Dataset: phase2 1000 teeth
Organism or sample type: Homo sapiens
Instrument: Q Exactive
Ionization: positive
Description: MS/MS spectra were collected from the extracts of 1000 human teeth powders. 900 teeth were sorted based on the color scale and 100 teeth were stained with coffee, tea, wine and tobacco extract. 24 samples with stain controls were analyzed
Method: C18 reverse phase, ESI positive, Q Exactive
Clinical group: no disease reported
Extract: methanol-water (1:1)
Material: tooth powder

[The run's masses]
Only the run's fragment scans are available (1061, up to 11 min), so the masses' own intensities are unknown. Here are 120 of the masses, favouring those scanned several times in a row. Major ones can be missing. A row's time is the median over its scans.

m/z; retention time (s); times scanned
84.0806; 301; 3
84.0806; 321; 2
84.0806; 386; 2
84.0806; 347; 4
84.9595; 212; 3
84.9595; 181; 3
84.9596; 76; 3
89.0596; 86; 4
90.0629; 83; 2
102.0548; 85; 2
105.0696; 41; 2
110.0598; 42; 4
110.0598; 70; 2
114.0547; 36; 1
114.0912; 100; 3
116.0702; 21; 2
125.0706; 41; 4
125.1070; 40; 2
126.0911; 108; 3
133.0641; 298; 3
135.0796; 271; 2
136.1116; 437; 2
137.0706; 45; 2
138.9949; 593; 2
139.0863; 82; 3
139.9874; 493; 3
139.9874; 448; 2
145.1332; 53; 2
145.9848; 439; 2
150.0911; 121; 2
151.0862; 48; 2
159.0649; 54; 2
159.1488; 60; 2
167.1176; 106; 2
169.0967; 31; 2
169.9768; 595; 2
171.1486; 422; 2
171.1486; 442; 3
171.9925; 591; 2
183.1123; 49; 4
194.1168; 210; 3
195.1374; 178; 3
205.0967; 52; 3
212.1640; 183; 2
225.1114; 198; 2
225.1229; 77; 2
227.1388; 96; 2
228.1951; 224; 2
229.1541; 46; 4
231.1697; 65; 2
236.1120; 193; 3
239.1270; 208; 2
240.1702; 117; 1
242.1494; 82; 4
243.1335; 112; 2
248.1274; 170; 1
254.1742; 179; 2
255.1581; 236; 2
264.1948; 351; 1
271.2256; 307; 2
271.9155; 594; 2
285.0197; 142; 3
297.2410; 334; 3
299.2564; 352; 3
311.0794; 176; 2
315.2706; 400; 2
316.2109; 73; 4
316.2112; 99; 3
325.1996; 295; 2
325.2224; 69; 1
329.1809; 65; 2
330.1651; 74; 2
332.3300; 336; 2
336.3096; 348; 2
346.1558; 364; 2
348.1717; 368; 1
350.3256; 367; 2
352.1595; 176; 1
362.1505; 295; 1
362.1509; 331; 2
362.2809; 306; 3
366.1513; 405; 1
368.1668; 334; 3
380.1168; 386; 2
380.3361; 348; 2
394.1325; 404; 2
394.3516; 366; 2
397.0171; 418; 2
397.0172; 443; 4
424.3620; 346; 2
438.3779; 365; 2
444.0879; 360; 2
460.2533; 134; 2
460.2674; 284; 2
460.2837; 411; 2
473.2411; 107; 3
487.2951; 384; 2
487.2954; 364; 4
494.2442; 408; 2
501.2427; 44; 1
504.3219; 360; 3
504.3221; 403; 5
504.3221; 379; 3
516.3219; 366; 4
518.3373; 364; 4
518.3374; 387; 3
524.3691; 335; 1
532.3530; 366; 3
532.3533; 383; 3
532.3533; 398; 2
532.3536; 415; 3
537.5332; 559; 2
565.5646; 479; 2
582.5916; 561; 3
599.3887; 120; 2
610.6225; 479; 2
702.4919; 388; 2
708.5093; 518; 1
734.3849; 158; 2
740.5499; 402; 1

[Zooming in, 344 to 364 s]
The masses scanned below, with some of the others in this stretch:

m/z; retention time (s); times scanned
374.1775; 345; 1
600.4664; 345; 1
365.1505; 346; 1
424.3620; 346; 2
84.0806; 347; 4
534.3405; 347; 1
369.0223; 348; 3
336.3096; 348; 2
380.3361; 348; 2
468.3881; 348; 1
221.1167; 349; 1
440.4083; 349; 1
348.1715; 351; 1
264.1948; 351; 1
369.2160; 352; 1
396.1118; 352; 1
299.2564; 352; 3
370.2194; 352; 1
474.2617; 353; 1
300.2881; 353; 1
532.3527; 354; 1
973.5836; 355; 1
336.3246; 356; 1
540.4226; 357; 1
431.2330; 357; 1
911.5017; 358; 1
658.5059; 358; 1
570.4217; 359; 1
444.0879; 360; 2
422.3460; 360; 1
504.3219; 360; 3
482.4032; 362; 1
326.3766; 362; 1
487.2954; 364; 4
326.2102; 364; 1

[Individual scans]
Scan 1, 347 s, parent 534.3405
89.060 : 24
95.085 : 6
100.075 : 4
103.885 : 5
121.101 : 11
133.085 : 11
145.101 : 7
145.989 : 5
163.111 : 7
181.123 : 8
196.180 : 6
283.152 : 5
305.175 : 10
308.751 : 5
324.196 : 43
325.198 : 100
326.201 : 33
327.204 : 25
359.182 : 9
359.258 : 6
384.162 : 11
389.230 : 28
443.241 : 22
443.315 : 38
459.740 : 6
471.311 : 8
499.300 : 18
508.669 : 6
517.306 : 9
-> The ion is C30H48NO7+. This scan alone may not settle the call.

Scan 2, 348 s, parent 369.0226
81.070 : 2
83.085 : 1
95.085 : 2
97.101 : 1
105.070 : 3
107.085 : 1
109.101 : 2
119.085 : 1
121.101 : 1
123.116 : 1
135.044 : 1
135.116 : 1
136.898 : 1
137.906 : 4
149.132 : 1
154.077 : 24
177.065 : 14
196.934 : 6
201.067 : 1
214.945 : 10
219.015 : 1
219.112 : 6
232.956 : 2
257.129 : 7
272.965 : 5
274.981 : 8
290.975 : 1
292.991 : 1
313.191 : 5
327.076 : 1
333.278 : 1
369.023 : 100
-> Reads as inorganic or metal-containing ion. This scan alone may not settle the call.

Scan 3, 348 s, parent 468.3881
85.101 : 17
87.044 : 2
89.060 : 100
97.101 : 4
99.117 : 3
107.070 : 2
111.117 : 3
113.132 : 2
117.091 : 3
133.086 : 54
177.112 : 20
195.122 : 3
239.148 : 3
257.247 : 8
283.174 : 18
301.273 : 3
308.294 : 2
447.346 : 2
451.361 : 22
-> Ion C24H54NO7+, likely [M+NH4]+ of C24H50O7; structure open. Likely class: Organooxygen compounds.
Structure candidates for C24H50O7 [M+NH4]+, most likely first: Hexaethylene glycol monododecyl ether, CCCCCCCCCCCCOCCOCCOCCOCCOCCOCCO: 0.38; CCCCCCCCCCC(C)OCCOCCOCCOCCOCCOCCO (in silico): 0.05; not listed: 0.57
Fragment ions: 451.361: C24H51O7+; 283.174: C12H27O7+; 257.247: C16H33O2+; 85.101: C6H13+

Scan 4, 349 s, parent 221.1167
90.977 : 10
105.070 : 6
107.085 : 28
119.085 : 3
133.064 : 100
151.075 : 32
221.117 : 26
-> Ion C13H17O3+, likely [M+H]+ of C13H16O3; structure open. Likely class: Benzene and substituted derivatives.
Structure candidates for C13H16O3 [M+H]+, most likely first: Cc1cc(C)cc(C(=O)OCC=CCO)c1 (in silico): 0.05; Cc1ccc(C(=O)OCC=CCO)c(C)c1 (in silico): 0.05; Cc1cccc(C(=O)OCC=CCO)c1C (in silico): 0.04; not listed: 0.86
Fragment ions: 221.117: C13H17O3+ (precursor); 151.075: C9H11O2+; 133.064: C9H9O+; 107.085: C8H11+; 105.070: C8H9+

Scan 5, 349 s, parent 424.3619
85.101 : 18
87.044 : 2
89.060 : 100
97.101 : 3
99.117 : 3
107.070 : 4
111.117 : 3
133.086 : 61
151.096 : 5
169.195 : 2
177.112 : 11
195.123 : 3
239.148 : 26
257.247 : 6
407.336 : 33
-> [M+NH4]+ of C22H46O6; probably Laureth-5, CCCCCCCCCCCCOCCOCCOCCOCCOCCO or a near isomer. Likely class: Organooxygen compounds.
Fragment ions: 407.336: C22H47O6+; 239.148: C10H23O6+; 151.096: C6H15O4+; 85.101: C6H13+

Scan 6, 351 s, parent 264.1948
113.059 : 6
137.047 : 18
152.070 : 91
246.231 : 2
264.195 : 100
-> Ion C16H26NO2+, likely [M+H]+ of C16H25NO2; structure open.
Fragment ions: 264.195: C16H26NO2+ (precursor); 152.070: C8H10NO2+; 137.047: C7H7NO2+•; 113.059: C6H9O2+

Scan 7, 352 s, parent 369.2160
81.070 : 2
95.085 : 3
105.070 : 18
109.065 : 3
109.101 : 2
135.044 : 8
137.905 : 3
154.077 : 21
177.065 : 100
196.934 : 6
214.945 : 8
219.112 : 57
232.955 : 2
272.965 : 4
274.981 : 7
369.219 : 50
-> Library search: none. Candidate ion formulas, none certain: C22H29N2O3+, score 0.44. Small ions: 105.070 C8H9+.

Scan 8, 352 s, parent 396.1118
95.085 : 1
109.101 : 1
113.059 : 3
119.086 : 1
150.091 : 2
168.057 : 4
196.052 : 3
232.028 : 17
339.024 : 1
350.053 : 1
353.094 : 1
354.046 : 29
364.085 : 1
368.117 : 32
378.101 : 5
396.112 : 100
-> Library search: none. No confident formula. Mass differences fit H2O to 378.101, CO to 368.117. Small ions: 113.059 C6H9O2+.

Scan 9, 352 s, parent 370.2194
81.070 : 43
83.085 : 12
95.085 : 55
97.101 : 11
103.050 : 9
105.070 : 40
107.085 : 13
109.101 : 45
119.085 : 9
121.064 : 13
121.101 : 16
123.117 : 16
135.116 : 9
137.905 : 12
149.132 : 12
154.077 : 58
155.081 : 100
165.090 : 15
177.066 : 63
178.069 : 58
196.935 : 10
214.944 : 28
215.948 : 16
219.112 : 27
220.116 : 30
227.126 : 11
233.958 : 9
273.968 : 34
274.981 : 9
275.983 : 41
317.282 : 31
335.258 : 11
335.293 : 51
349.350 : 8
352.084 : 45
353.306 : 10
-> Ion C22H29N2O3+, likely [M+H]+ of C22H28N2O3; structure open. What was isolated is the M+1 isotope of that ion.

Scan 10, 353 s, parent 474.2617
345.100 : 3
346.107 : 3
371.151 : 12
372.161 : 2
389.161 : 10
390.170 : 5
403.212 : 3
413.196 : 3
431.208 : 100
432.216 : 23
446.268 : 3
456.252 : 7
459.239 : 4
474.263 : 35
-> Ion formula probably C30H36NO4+.
Fragment ions: 474.263: C30H36NO4+ (precursor); 456.252: C30H34NO3+; 432.216: C27H30NO4+; 431.208: C27H29NO4+•; 390.170: C24H24NO4+; 389.161: C24H23NO4+•; 371.151: C24H21NO3+•

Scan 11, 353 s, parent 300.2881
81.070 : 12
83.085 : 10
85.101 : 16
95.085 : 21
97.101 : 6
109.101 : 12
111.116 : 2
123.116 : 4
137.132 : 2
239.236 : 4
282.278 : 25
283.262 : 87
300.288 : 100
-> [M+H]+ of C18H37NO2; probably Palmitoylethanolamide, CCCCCCCCCCCCCCCC(=O)NCCO or a near isomer. Likely class: Organonitrogen compounds.
Fragment ions: 300.288: C18H38NO2+ (precursor); 283.262: C18H35O2+; 282.278: C18H36NO+; 239.236: C16H31O+; 123.116: C9H15+; 109.101: C8H13+; 97.101: C7H13+; 95.085: C7H11+; 85.101: C6H13+; 83.085: C6H11+; 81.070: C6H9+

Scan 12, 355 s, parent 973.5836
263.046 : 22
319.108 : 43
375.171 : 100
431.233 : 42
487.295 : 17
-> Ion formula probably C58H87O8P2+.
Fragment ions: 375.171: C21H28O4P+; 319.108: C17H20O4P+; 263.046: C13H12O4P+

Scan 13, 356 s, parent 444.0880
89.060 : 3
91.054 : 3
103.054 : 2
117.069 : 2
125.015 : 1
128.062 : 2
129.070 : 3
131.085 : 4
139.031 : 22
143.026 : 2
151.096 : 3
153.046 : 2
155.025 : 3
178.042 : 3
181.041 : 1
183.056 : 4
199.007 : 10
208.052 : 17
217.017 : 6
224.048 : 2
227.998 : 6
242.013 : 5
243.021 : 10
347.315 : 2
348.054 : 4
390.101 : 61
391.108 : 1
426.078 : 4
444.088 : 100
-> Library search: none. Candidate ion formulas, none certain: C19H23ClNO7S+, score 0.09. Small ions: 131.085 C10H11+, 91.054 C7H7+.

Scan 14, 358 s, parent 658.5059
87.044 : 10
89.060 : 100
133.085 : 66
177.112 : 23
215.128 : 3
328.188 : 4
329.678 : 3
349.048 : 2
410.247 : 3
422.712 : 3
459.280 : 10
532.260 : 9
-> Ion C33H72NO11+, likely [M+NH4]+ of C33H68O11; structure open. Likely class: Organooxygen compounds.
Structure candidates for C33H68O11 [M+NH4]+, most likely first: C13-Alcohol-10-ethoxylate, CCCCCCCCCCCCCOCCOCCOCCOCCOCCOCCOCCOCCOCCOCCO: 0.23; CCCCCCCCCCCC(C)OCCOCCOCCOCCOCCOCCOCCOCCOCCOCCO: 0.20; CC(C)CCCCCCCCCCOCCOCCOCCOCCOCCOCCOCCOCCOCCOCCO: 0.05; not listed: 0.52
Fragment ions: 459.280: C20H43O11+; 177.112: C8H17O4+; 133.085: C6H13O3+; 89.060: C4H9O2+; 87.044: C4H7O2+

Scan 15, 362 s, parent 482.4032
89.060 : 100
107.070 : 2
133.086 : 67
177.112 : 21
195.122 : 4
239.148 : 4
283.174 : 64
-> Ion C25H56NO7+, likely [M+NH4]+ of C25H52O7; structure open. Likely class: Organooxygen compounds.
Structure candidates for C25H52O7 [M+NH4]+, most likely first: CCCCCCCCCCCCCOCCOCCOCCOCCOCCOCCO: 0.27; CCCCCCCCCCCC(C)OCCOCCOCCOCCOCCOCCO (in silico): 0.08; not listed: 0.65
Fragment ions: 283.174: C12H27O7+; 239.148: C10H23O6+; 195.122: C8H19O5+

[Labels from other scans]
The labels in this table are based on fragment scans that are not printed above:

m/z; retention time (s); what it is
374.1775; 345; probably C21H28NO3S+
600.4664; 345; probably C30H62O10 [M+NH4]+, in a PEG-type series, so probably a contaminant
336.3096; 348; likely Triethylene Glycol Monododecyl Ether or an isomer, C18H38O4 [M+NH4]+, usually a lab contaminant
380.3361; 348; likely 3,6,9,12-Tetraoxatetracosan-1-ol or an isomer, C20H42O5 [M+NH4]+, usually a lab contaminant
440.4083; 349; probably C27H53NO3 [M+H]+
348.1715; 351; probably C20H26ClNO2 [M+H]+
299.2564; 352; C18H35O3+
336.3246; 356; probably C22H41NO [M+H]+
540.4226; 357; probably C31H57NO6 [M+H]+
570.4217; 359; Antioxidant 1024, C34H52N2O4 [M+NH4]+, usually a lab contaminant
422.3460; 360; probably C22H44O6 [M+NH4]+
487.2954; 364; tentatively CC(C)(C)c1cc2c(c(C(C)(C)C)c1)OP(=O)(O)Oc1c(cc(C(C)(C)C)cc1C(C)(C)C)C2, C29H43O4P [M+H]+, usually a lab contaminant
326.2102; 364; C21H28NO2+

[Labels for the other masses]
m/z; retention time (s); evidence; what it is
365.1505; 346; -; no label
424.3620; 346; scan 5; likely Laureth-5 or an isomer, C22H46O6 [M+NH4]+, usually a lab contaminant
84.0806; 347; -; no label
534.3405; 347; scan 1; probably C30H48NO7+
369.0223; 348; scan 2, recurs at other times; probably an inorganic or metal-containing ion (perhaps background, or a peak's tail)
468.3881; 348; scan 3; probably C24H50O7 [M+NH4]+, in a PEG-type series, so probably a contaminant
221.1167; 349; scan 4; probably C13H16O3 [M+H]+
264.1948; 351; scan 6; probably C16H25NO2 [M+H]+
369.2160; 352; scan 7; no label
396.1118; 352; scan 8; no label
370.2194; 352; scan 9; perhaps an isotope peak of C22H29N2O3+
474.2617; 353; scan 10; tentatively C30H36NO4+
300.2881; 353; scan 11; likely Palmitoylethanolamide or an isomer, C18H37NO2 [M+H]+
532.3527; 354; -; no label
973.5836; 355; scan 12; tentatively C58H87O8P2+
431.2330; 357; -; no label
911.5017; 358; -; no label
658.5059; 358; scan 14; probably C33H68O11 [M+NH4]+
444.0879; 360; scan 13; no label
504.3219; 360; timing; probably [M+NH4]+ of the molecule that gives 487.2954 (C29H43O4P), usually a lab contaminant
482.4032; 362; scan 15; probably C25H52O7 [M+NH4]+, in a PEG-type series, so probably a contaminant
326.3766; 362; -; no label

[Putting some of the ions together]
- At 364 s, 2 masses probably come from one molecule, tentatively CC(C)(C)c1cc2c(c(C(C)(C)C)c1)OP(=O)(O)Oc1c(cc(C(C)(C)C)cc1C(C)(C)C)C2 (C29H43O4P), usually a lab contaminant: 487.2954 [M+H]+ and 504.3219 [M+NH4]+.